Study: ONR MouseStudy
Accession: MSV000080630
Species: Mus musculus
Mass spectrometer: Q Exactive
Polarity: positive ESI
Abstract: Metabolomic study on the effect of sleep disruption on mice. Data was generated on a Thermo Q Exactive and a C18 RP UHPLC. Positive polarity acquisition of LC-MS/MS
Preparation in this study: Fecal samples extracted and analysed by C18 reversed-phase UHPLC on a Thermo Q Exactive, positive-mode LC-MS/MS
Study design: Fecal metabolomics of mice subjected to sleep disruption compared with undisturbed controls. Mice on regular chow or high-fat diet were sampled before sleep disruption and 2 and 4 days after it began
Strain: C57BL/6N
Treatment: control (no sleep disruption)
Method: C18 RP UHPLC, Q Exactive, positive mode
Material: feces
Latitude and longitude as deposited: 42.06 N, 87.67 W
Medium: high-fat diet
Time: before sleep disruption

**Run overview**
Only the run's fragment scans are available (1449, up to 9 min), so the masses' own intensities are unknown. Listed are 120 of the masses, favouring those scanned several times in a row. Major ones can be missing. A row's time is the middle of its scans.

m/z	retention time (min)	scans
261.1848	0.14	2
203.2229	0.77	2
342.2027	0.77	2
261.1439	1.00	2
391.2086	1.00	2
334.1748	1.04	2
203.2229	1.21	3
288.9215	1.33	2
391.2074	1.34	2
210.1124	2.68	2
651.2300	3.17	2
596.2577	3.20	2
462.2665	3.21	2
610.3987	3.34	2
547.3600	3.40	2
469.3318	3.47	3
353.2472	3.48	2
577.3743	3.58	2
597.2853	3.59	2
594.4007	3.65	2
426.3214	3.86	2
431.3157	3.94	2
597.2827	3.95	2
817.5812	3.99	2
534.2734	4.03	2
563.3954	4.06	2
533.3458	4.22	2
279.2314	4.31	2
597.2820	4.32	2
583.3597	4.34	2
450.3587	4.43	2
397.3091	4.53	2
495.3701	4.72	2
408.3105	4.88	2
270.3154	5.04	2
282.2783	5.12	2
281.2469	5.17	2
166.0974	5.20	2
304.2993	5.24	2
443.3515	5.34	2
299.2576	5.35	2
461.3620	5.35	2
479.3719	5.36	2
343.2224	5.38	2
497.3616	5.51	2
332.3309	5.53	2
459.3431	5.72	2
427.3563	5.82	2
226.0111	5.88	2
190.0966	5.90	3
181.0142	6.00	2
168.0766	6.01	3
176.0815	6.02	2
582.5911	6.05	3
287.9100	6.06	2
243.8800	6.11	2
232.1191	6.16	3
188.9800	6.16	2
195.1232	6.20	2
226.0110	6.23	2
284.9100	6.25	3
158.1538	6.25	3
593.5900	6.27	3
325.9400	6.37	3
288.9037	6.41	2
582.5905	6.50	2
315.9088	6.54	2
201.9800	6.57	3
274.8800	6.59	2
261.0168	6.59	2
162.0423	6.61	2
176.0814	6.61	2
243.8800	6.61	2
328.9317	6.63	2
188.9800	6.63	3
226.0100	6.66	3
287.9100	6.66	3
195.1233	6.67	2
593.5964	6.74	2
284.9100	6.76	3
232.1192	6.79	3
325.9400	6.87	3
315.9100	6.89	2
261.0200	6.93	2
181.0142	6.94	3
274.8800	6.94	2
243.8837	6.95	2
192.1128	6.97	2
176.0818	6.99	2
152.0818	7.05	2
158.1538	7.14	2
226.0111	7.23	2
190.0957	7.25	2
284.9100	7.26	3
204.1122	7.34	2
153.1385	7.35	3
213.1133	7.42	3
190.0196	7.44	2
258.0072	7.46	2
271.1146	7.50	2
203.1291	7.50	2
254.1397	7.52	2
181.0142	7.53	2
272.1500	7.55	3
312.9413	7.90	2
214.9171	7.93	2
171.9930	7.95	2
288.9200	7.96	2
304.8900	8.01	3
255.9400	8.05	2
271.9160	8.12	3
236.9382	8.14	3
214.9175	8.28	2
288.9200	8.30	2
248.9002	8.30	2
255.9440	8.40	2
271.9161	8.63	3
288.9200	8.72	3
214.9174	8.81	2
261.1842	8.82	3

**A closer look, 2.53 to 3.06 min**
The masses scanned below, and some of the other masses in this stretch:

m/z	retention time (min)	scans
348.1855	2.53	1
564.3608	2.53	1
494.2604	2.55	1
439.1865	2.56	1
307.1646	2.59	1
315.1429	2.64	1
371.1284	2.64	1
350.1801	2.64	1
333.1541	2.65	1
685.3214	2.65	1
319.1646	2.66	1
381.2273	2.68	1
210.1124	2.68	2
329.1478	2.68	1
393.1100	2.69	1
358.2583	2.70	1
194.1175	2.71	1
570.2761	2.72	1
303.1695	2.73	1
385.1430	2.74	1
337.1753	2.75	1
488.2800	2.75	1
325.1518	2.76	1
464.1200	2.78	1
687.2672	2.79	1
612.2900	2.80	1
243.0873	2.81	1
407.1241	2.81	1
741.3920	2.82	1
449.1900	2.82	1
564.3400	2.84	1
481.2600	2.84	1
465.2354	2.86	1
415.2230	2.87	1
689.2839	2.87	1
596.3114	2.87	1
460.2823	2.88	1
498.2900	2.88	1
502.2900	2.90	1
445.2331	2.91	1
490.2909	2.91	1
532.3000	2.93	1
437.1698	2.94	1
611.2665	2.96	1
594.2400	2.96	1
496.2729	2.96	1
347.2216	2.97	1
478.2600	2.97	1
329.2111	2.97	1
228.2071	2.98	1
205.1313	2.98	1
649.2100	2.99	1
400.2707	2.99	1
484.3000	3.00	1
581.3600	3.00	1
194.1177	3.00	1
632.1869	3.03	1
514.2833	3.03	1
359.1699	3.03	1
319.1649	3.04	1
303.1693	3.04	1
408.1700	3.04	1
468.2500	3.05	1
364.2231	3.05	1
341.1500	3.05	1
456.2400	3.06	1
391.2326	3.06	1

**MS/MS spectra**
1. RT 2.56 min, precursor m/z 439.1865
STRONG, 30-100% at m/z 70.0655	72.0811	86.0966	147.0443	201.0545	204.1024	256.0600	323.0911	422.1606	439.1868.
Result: Ion C24H27N2O6+, likely [M+H]+ of C24H26N2O6; structure open. (p = 0.81).
Assigned peaks: 70.0655 = C4H8N+; 72.0811 = C4H10N+; 86.0966 = C5H12N+; 147.0443 = C9H7O2+; 201.0545 = C12H9O3+; 204.1024 = C12H14NO2+; 256.0600 = C14H10NO4+; 323.0911 = C19H15O5+; 422.1606 = C24H24NO6+ loss of NH3; 439.1868 = C24H27N2O6+ precursor

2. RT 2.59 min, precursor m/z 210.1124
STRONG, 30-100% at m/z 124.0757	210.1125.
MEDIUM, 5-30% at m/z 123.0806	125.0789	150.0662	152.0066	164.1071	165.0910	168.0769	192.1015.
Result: Ion C11H16NO3+, likely [M+H]+ of C11H15NO3; structure open. (p = 0.76).
Assigned peaks: 123.0806 = C8H11O+ loss of C3H5NO2; 124.0757 = C7H10NO+ loss of C4H6O2; 164.1071 = C10H14NO+ loss of CH2O2; 165.0910 = C10H13O2+ loss of CH3NO; 192.1015 = C11H14NO2+ loss of H2O; 210.1125 = C11H16NO3+ precursor

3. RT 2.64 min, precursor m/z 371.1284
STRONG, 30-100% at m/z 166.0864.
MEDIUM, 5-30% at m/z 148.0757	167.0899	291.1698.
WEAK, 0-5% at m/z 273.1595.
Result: Formula: undetermined. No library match.

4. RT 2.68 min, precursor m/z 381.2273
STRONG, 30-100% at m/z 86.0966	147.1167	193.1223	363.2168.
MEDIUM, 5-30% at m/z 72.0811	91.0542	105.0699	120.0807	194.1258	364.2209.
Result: Mass differences fit H2O to 363.2168. By mass alone: 147.1167 C11H15+, 120.0807 C8H10N+, 105.0699 C8H9+, 91.0542 C7H7+, 86.0966 C5H12N+, 72.0811 C4H10N+. Tentative formulas, best first: C22H29N4O2+ 0.35. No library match.

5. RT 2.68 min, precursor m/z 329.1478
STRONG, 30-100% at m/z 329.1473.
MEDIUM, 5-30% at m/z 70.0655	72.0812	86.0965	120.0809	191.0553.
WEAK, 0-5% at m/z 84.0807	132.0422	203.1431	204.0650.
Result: Tentative composition C16H22N2NaO4+. Another ion of the same compound would help confirm this. (p = 0.90).
Assigned peaks: 70.0655 = C4H8N+; 72.0812 = C4H10N+; 84.0807 = C5H10N+; 86.0965 = C5H12N+; 120.0809 = C8H10N+; 132.0422 = C6H7NNaO+; 191.0553 = C8H10NNaO3+•; 203.1431 = C14H19O+; 204.0650 = C11H10NO3+; 329.1473 = C16H22N2NaO4+ precursor

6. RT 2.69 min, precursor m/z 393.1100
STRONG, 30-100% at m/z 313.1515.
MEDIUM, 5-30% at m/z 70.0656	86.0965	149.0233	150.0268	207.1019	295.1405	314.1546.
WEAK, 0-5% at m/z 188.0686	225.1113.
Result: By mass alone: 86.0965 C5H12N+, 70.0656 C4H8N+. Formula: undetermined. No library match.

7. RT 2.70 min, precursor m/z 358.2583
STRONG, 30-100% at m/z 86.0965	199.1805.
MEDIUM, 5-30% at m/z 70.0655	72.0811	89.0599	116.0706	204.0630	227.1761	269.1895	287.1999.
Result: By mass alone: 116.0706 C5H10NO2+, 89.0599 C4H9O2+, 86.0965 C5H12N+, 72.0811 C4H10N+, 70.0655 C4H8N+. Formula: undetermined. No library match.

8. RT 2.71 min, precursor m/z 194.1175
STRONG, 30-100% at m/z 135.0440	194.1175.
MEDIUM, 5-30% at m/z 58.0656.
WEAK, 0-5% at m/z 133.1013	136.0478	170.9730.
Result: Ion C11H16NO2+, likely [M]+ of C11H16NO2; structure open. (p = 0.85).
Assigned peaks: 58.0656 = C3H8N+; 133.1013 = C10H13+ loss of CH3NO2; 135.0440 = C8H7O2+ loss of C3H9N; 194.1175 = C11H16NO2+ precursor
Candidates for C11H16NO2 [M]+, with the chance of each: (4-carboxyphenyl)methyl-trimethylazanium, C[N+](C)(C)Cc1ccc(C(=O)O)cc1 (56%); (3-carboxyphenyl)methyl-trimethylazanium, C[N+](C)(C)Cc1cccc(C(=O)O)c1 (6%); something else (38%)

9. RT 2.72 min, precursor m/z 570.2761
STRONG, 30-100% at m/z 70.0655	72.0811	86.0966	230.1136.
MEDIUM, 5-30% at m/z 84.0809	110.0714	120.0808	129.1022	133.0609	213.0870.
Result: By mass alone: 120.0808 C8H10N+, 86.0966 C5H12N+, 84.0809 C5H10N+, 72.0811 C4H10N+, 70.0655 C4H8N+. Formula: undetermined. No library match.

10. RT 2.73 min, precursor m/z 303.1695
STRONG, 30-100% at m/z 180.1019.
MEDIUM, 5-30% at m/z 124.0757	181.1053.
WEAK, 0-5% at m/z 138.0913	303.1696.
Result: Tentative composition C17H23N2O3+. (p = 0.53).
Assigned peaks: 124.0757 = C7H10NO+; 180.1019 = C10H14NO2+; 303.1696 = C17H23N2O3+ precursor

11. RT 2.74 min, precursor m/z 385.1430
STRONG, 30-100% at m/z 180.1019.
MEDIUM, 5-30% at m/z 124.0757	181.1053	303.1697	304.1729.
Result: Tentative formulas, best first: C17H25N2O6S+ 0.23. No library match.

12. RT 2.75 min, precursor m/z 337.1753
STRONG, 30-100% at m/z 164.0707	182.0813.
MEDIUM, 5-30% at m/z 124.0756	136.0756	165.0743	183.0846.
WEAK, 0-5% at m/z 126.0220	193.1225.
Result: Tentative composition C17H25N2O5+. Another ion of the same compound would help confirm this. (p = 0.86).
Assigned peaks: 124.0756 = C7H10NO+; 136.0756 = C8H10NO+; 164.0707 = C9H10NO2+; 182.0813 = C9H12NO3+

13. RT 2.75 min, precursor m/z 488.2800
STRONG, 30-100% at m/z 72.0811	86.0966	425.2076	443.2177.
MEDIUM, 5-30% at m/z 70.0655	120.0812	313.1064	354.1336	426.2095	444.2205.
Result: By mass alone: 120.0812 C8H10N+, 86.0966 C5H12N+, 72.0811 C4H10N+, 70.0655 C4H8N+. Formula: undetermined. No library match.

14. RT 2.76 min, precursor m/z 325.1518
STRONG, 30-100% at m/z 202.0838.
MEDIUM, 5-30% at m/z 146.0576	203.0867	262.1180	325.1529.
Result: Ion C17H22N2NaO3+, likely [M+Na]+ of C17H22N2O3; structure open. Another ion of the same compound would help confirm this. (p = 0.71).
Assigned peaks: 146.0576 = C7H9NNaO+; 202.0838 = C10H13NNaO2+; 325.1529 = C17H22N2NaO3+ precursor

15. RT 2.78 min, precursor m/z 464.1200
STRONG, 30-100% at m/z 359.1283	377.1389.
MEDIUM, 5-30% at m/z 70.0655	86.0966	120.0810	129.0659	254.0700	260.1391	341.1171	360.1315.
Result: By mass alone: 129.0659 C5H9N2O2+, 120.0810 C8H10N+, 86.0966 C5H12N+, 70.0655 C4H8N+. Formula: undetermined. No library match.

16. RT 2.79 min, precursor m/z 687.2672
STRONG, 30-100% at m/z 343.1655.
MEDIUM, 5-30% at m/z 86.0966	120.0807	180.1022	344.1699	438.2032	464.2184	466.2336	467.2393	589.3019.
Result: By mass alone: 120.0807 C8H10N+, 86.0966 C5H12N+. Formula: undetermined. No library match.

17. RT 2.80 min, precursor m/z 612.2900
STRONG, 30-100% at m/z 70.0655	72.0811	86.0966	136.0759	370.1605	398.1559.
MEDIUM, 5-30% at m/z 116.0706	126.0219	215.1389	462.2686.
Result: By mass alone: 136.0759 C8H10NO+, 116.0706 C5H10NO2+, 86.0966 C5H12N+, 72.0811 C4H10N+, 70.0655 C4H8N+. Formula: undetermined. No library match.

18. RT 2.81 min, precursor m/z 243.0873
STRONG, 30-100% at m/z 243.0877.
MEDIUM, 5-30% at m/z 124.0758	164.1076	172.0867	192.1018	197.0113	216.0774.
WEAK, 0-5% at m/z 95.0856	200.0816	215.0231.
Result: The ion is C12H11N4O2+.

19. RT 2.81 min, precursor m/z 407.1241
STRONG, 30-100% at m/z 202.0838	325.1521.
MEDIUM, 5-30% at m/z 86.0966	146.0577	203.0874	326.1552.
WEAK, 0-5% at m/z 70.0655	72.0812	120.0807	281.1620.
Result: By mass alone: 86.0966 C5H12N+. Tentative formulas, best first: C17H24N2NaO6S+ 0.12. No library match.

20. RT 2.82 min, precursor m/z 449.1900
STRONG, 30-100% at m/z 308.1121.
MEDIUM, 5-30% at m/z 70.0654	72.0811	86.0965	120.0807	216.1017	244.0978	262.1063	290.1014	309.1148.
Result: By mass alone: 120.0807 C8H10N+, 86.0965 C5H12N+, 72.0811 C4H10N+, 70.0654 C4H8N+. Formula: undetermined. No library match.

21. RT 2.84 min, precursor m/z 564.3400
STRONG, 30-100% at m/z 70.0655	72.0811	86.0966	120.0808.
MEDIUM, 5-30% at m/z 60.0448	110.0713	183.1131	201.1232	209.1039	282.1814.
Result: Ion C28H46N5O7+, likely [M+H]+ of C28H45N5O7; structure open. A better scan would help confirm this. (p = 0.87).
Assigned peaks: 60.0448 = C2H6NO+; 70.0655 = C4H8N+; 72.0811 = C4H10N+; 86.0966 = C5H12N+; 110.0713 = C5H8N3+; 120.0808 = C8H10N+; 183.1131 = C9H15N2O2+; 201.1232 = C9H17N2O3+; 209.1039 = C9H13N4O2+; 282.1814 = C14H24N3O3+

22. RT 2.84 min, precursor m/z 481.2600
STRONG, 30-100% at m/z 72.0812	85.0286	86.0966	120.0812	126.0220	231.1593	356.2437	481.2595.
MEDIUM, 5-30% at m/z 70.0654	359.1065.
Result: Ion C21H41N2O8S+, likely [M+H]+ of C21H40N2O8S; structure open. (p = 0.88).
Assigned peaks: 70.0654 = C4H8N+; 72.0812 = C4H10N+; 85.0286 = C4H5O2+; 86.0966 = C5H12N+; 120.0812 = C8H10N+; 126.0220 = C2H8NO3S+; 231.1593 = C12H23O4+; 356.2437 = C19H34NO5+; 481.2595 = C21H41N2O8S+ precursor
Candidates for C21H40N2O8S [M+H]+, with the chance of each: C[N+](C)(C)CC(CC(=O)[O-])OC(=O)CCCCCCCCCCC(=O)NCCS(=O)(=O)O (in silico) (21%); something else (79%)

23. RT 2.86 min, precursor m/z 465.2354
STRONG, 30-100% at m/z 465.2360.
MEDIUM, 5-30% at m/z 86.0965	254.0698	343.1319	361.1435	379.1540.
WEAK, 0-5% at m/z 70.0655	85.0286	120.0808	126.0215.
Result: Tentative composition C25H34N2NaO5+. Another ion of the same compound would help confirm this. (p = 0.68).
Assigned peaks: 70.0655 = C4H8N+; 85.0286 = C4H5O2+; 86.0965 = C5H12N+; 120.0808 = C8H10N+; 465.2360 = C25H34N2NaO5+ precursor

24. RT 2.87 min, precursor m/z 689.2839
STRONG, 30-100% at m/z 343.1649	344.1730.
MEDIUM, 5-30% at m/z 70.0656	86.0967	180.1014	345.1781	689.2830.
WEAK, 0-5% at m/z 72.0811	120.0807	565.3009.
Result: By mass alone: 86.0967 C5H12N+, 70.0656 C4H8N+. Formula: undetermined. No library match.

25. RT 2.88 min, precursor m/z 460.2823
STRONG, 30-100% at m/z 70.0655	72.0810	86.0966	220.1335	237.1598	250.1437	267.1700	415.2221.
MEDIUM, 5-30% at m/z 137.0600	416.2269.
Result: By mass alone: 86.0966 C5H12N+, 72.0810 C4H10N+, 70.0655 C4H8N+. Formula: undetermined. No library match.

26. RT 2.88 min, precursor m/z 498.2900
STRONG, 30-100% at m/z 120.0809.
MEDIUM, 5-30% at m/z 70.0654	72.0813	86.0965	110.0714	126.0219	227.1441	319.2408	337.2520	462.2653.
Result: [M+H-H2O]+ of C26H45NO7S; a weak lead is Taurocholic acid, CC(CCC(=O)NCCS(=O)(=O)O)C1CCC2C3C(O)CC4CC(O)CCC4(C)C3CC(O)C12C or something close to it. (p = 0.64).
Assigned peaks: 70.0654 = C4H8N+; 72.0813 = C4H10N+; 86.0965 = C5H12N+; 120.0809 = C8H10N+; 126.0219 = C2H8NO3S+; 227.1441 = C16H19O+; 319.2408 = C24H31+; 337.2520 = C24H33O+; 462.2653 = C26H40NO4S+ loss of 2 H2O

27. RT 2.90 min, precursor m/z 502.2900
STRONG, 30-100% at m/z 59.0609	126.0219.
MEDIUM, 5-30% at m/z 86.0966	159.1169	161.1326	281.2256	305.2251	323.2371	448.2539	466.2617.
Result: By mass alone: 161.1326 C12H17+, 159.1169 C12H15+, 86.0966 C5H12N+, 59.0609 C2H7N2+. Tentative formulas, best first: C27H40N3O6+ 0.18. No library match.

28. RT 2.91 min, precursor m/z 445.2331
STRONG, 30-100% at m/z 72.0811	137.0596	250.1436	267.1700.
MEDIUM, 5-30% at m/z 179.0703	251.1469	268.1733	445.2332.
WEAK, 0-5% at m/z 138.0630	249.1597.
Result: [M+H]+ of C24H32N2O6; best candidate, uncertain: JBIR-94, COc1cc(CCC(=O)NCCCCNC(=O)CCc2ccc(O)c(OC)c2)ccc1O. (p = 0.70). Class: Phenols.
Assigned peaks: 72.0811 = C4H10N+; 137.0596 = C8H9O2+; 179.0703 = C10H11O3+; 249.1597 = C14H21N2O2+; 250.1436 = C14H20NO3+; 267.1700 = C14H23N2O3+; 445.2332 = C24H33N2O6+ precursor
Candidates for C24H32N2O6 [M+H]+, with the chance of each: JBIR-94, COc1cc(CCC(=O)NCCCCNC(=O)CCc2ccc(O)c(OC)c2)ccc1O (70%); something else (30%)

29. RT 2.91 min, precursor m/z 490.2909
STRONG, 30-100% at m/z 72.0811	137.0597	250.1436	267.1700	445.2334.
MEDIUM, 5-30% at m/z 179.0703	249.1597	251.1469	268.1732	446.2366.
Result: Tentative composition C26H40N3O6+. (p = 0.55).
Assigned peaks: 72.0811 = C4H10N+; 137.0597 = C8H9O2+; 179.0703 = C10H11O3+; 249.1597 = C14H21N2O2+; 250.1436 = C14H20NO3+; 267.1700 = C14H23N2O3+; 445.2334 = C24H33N2O6+ loss of C2H7N

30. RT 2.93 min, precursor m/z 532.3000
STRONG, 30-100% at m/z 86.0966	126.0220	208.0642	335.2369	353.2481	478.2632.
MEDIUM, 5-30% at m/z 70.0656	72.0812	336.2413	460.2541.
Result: By mass alone: 86.0966 C5H12N+, 72.0812 C4H10N+, 70.0656 C4H8N+. Formula: undetermined. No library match.

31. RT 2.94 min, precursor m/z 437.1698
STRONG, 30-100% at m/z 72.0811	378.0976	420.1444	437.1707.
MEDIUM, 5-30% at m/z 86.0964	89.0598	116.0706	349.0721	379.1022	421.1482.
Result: Tentative composition C24H25N2O6+. (p = 0.82).
Assigned peaks: 72.0811 = C4H10N+; 86.0964 = C5H12N+; 116.0706 = C5H10NO2+; 349.0721 = C20H13O6+ loss of C4H12N2; 378.0976 = C21H16NO6+ loss of C3H9N; 420.1444 = C24H22NO6+ loss of NH3; 437.1707 = C24H25N2O6+ precursor

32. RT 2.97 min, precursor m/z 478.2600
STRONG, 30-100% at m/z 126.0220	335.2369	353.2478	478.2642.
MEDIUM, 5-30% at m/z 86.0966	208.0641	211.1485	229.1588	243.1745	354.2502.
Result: Ion C26H40NO5S+, likely [M+H-2H2O]+ of C26H43NO7S; structure open. (p = 0.72). Class: Steroids and steroid derivatives.
Assigned peaks: 86.0966 = C5H12N+; 126.0220 = C2H8NO3S+; 208.0641 = C7H14NO4S+; 211.1485 = C16H19+; 229.1588 = C16H21O+; 243.1745 = C17H23O+; 335.2369 = C24H31O+; 353.2478 = C24H33O2+; 478.2642 = C26H40NO5S+ precursor
Candidates, with the chance of each: CC(CCC(=O)NCCS(=O)(=O)O)C1CCC2C3C=CC4CC(=O)CCC4(C)C3CC(O)C12C as [M+H-H2O]+ (in silico) (7%); CC(CCC(=O)NCCS(=O)(=O)O)C1CCC2=C3CCC4CC(=O)CCC4(C)C3C=CC21C as [M+H]+ (in silico) (4%); something else (89%)

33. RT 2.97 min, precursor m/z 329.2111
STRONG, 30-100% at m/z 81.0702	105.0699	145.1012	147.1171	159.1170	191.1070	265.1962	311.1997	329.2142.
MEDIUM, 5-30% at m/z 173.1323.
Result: Mass differences fit H2O to 311.1997, CH2O2 + H2O to 265.1962. By mass alone: 173.1323 C13H17+, 159.1170 C12H15+, 147.1171 C11H15+, 145.1012 C11H13+, 105.0699 C8H9+, 81.0702 C6H9+. Formula: undetermined. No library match.

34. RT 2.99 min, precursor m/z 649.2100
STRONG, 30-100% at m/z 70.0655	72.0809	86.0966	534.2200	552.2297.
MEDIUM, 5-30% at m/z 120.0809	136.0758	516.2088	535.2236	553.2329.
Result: By mass alone: 120.0809 C8H10N+, 86.0966 C5H12N+, 72.0809 C4H10N+, 70.0655 C4H8N+. Formula: undetermined. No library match.

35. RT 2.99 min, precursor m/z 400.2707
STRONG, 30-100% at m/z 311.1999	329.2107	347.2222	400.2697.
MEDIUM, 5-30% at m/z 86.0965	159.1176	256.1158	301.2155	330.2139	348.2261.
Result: Ion C21H38NO6+, likely [M+NH4]+ of C21H34O6; structure open. (p = 0.83). Class: Steroids and steroid derivatives.
Assigned peaks: 159.1176 = C12H15+; 301.2155 = C20H29O2+; 311.1999 = C21H27O2+; 329.2107 = C21H29O3+; 347.2222 = C21H31O4+ loss of 2 H2O + NH3; 400.2697 = C21H38NO6+ precursor

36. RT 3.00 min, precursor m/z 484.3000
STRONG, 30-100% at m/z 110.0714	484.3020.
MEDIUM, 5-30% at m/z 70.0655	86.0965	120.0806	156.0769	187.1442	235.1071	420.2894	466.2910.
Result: Tentative composition C24H42N3O7+. A better scan would help confirm this. (p = 0.70).
Assigned peaks: 70.0655 = C4H8N+; 86.0965 = C5H12N+; 110.0714 = C5H8N3+; 120.0806 = C8H10N+; 156.0769 = C6H10N3O2+; 187.1442 = C9H19N2O2+; 235.1071 = C12H15N2O3+; 466.2910 = C24H40N3O6+ loss of H2O; 484.3020 = C24H42N3O7+ precursor

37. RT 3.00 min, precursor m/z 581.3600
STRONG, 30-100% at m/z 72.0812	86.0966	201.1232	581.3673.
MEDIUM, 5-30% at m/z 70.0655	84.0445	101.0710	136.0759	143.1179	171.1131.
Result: By mass alone: 136.0759 C8H10NO+, 101.0710 C4H9N2O+, 86.0966 C5H12N+, 84.0445 C4H6NO+, 72.0812 C4H10N+, 70.0655 C4H8N+. Formula: undetermined. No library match.

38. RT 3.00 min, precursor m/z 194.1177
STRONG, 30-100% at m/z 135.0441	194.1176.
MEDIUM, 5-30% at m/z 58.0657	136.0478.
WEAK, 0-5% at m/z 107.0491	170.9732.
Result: Ion C11H16NO2+, likely [M]+ of C11H16NO2; structure open. (p = 0.86).
Assigned peaks: 58.0657 = C3H8N+; 107.0491 = C7H7O+ loss of C4H9NO; 135.0441 = C8H7O2+ loss of C3H9N; 194.1176 = C11H16NO2+ precursor
Candidates for C11H16NO2 [M]+, with the chance of each: (4-carboxyphenyl)methyl-trimethylazanium, C[N+](C)(C)Cc1ccc(C(=O)O)cc1 (56%); (3-carboxyphenyl)methyl-trimethylazanium, C[N+](C)(C)Cc1cccc(C(=O)O)c1 (6%); something else (38%)

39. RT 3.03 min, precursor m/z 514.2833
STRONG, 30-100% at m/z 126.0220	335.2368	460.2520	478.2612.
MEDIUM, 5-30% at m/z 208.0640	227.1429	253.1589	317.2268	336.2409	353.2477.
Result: Elutes with scan 32, and the two masses fit one molecule, C26H43NO7S, as [M+H-2H2O]+ there and [M+H]+ here. [M+H]+ of C26H43NO7S; best candidate, uncertain: 7-oxo-taurodeoxycholate, CC(CCC(=O)NCCS(=O)(=O)O)C1CCC2C3C(=O)CC4CC(O)CCC4(C)C3CC(O)C12C. (p = 0.54). Class: Steroids and steroid derivatives.
Assigned peaks: 126.0220 = C2H8NO3S+; 208.0640 = C7H14NO4S+; 227.1429 = C16H19O+; 253.1589 = C18H21O+; 317.2268 = C24H29+; 335.2368 = C24H31O+; 353.2477 = C24H33O2+; 460.2520 = C26H38NO4S+ loss of 3 H2O; 478.2612 = C26H40NO5S+ loss of 2 H2O
Candidates for C26H43NO7S [M+H]+, with the chance of each: 7-oxo-taurodeoxycholate, CC(CCC(=O)NCCS(=O)(=O)O)C1CCC2C3C(=O)CC4CC(O)CCC4(C)C3CC(O)C12C (54%); something else (46%)

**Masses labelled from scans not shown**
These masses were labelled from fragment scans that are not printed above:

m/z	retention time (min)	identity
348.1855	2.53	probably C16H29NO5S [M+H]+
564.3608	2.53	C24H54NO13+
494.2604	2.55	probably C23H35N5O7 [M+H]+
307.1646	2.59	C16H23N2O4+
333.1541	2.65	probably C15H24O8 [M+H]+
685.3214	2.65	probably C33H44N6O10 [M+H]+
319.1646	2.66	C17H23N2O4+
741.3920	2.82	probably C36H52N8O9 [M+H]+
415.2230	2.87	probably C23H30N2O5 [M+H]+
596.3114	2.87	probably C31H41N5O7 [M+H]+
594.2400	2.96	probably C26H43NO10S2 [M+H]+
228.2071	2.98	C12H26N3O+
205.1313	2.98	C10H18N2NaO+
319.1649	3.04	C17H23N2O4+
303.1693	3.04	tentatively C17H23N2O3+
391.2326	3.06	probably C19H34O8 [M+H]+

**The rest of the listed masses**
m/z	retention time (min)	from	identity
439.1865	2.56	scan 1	probably C24H26N2O6 [M+H]+
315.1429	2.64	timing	probably [M+H-H2O]+ of the molecule that gives 333.1541 (C15H24O8)
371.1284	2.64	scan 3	no label
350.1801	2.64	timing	probably [M+NH4]+ of the molecule that gives 333.1541 (C15H24O8)
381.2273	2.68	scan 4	no label
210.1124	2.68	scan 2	probably C11H15NO3 [M+H]+
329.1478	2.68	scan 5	tentatively C16H22N2NaO4+
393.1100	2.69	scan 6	no label
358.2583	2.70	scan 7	no label
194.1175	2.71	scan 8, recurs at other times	probably C11H16NO2 [M]+ (perhaps background, or a peak's tail)
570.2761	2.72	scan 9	no label
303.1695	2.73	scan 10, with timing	probably [M+H]+ of the molecule that gives 325.1518 (C17H22N2O3)
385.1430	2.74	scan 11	no label
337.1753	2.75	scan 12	tentatively C17H25N2O5+
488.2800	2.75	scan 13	no label
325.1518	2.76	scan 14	probably C17H22N2O3 [M+Na]+
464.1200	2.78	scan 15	no label
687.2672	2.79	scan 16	no label
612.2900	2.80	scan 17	no label
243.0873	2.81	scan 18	probably C12H11N4O2+
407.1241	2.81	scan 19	no label
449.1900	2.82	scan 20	no label
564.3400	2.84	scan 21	probably C28H45N5O7 [M+H]+
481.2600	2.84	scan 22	probably C21H40N2O8S [M+H]+
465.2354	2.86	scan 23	tentatively C25H34N2NaO5+
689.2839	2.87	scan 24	no label
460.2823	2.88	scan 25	no label
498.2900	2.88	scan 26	tentatively Taurocholic acid or an isomer, C26H45NO7S [M+H-H2O]+
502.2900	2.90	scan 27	no label
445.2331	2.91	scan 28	tentatively JBIR-94, C24H32N2O6 [M+H]+
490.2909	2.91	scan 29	tentatively C26H40N3O6+
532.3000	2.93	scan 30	no label
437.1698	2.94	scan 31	tentatively C24H25N2O6+
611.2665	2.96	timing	probably [M+NH4]+ of the molecule that gives 594.2400 (C26H43NO10S2)
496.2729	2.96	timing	probably [M+H-H2O]+ of the molecule that gives 514.2833 (tentatively 7-oxo-taurodeoxycholate)
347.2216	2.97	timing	probably [M+H-2H2O]+ of the molecule that gives 400.2707 (C21H34O6)
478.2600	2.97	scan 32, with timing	probably [M+H-2H2O]+ of the molecule that gives 514.2833 (tentatively 7-oxo-taurodeoxycholate)
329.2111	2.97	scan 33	no label
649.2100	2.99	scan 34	no label
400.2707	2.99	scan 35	probably C21H34O6 [M+NH4]+
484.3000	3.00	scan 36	tentatively C24H42N3O7+
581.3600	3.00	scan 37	no label
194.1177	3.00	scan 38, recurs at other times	probably C11H16NO2 [M]+ (perhaps background, or a peak's tail)
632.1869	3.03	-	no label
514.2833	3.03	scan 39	tentatively 7-oxo-taurodeoxycholate, C26H43NO7S [M+H]+
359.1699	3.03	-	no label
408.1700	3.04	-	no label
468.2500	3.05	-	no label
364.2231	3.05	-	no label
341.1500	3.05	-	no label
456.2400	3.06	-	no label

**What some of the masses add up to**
- At 2.65 min, 3 masses probably come from one molecule, C15H24O8: 333.1541 [M+H]+, 350.1801 [M+NH4]+ and 315.1429 [M+H-H2O]+.
- At 2.76 min, 2 masses probably come from one molecule, C17H22N2O3: 325.1518 [M+Na]+ and 303.1695 [M+H]+.
- At 2.96 min, 2 masses probably come from one molecule, C26H43NO10S2: 594.2400 [M+H]+ and 611.2665 [M+NH4]+.
- At 2.99 min, 2 masses probably come from one molecule, C21H34O6: 400.2707 [M+NH4]+ and 347.2216 [M+H-2H2O]+.
- At 3.03 min, 3 masses probably come from one molecule, tentatively 7-oxo-taurodeoxycholate (C26H43NO7S): 514.2833 [M+H]+, 496.2729 [M+H-H2O]+ and 478.2600 [M+H-2H2O]+.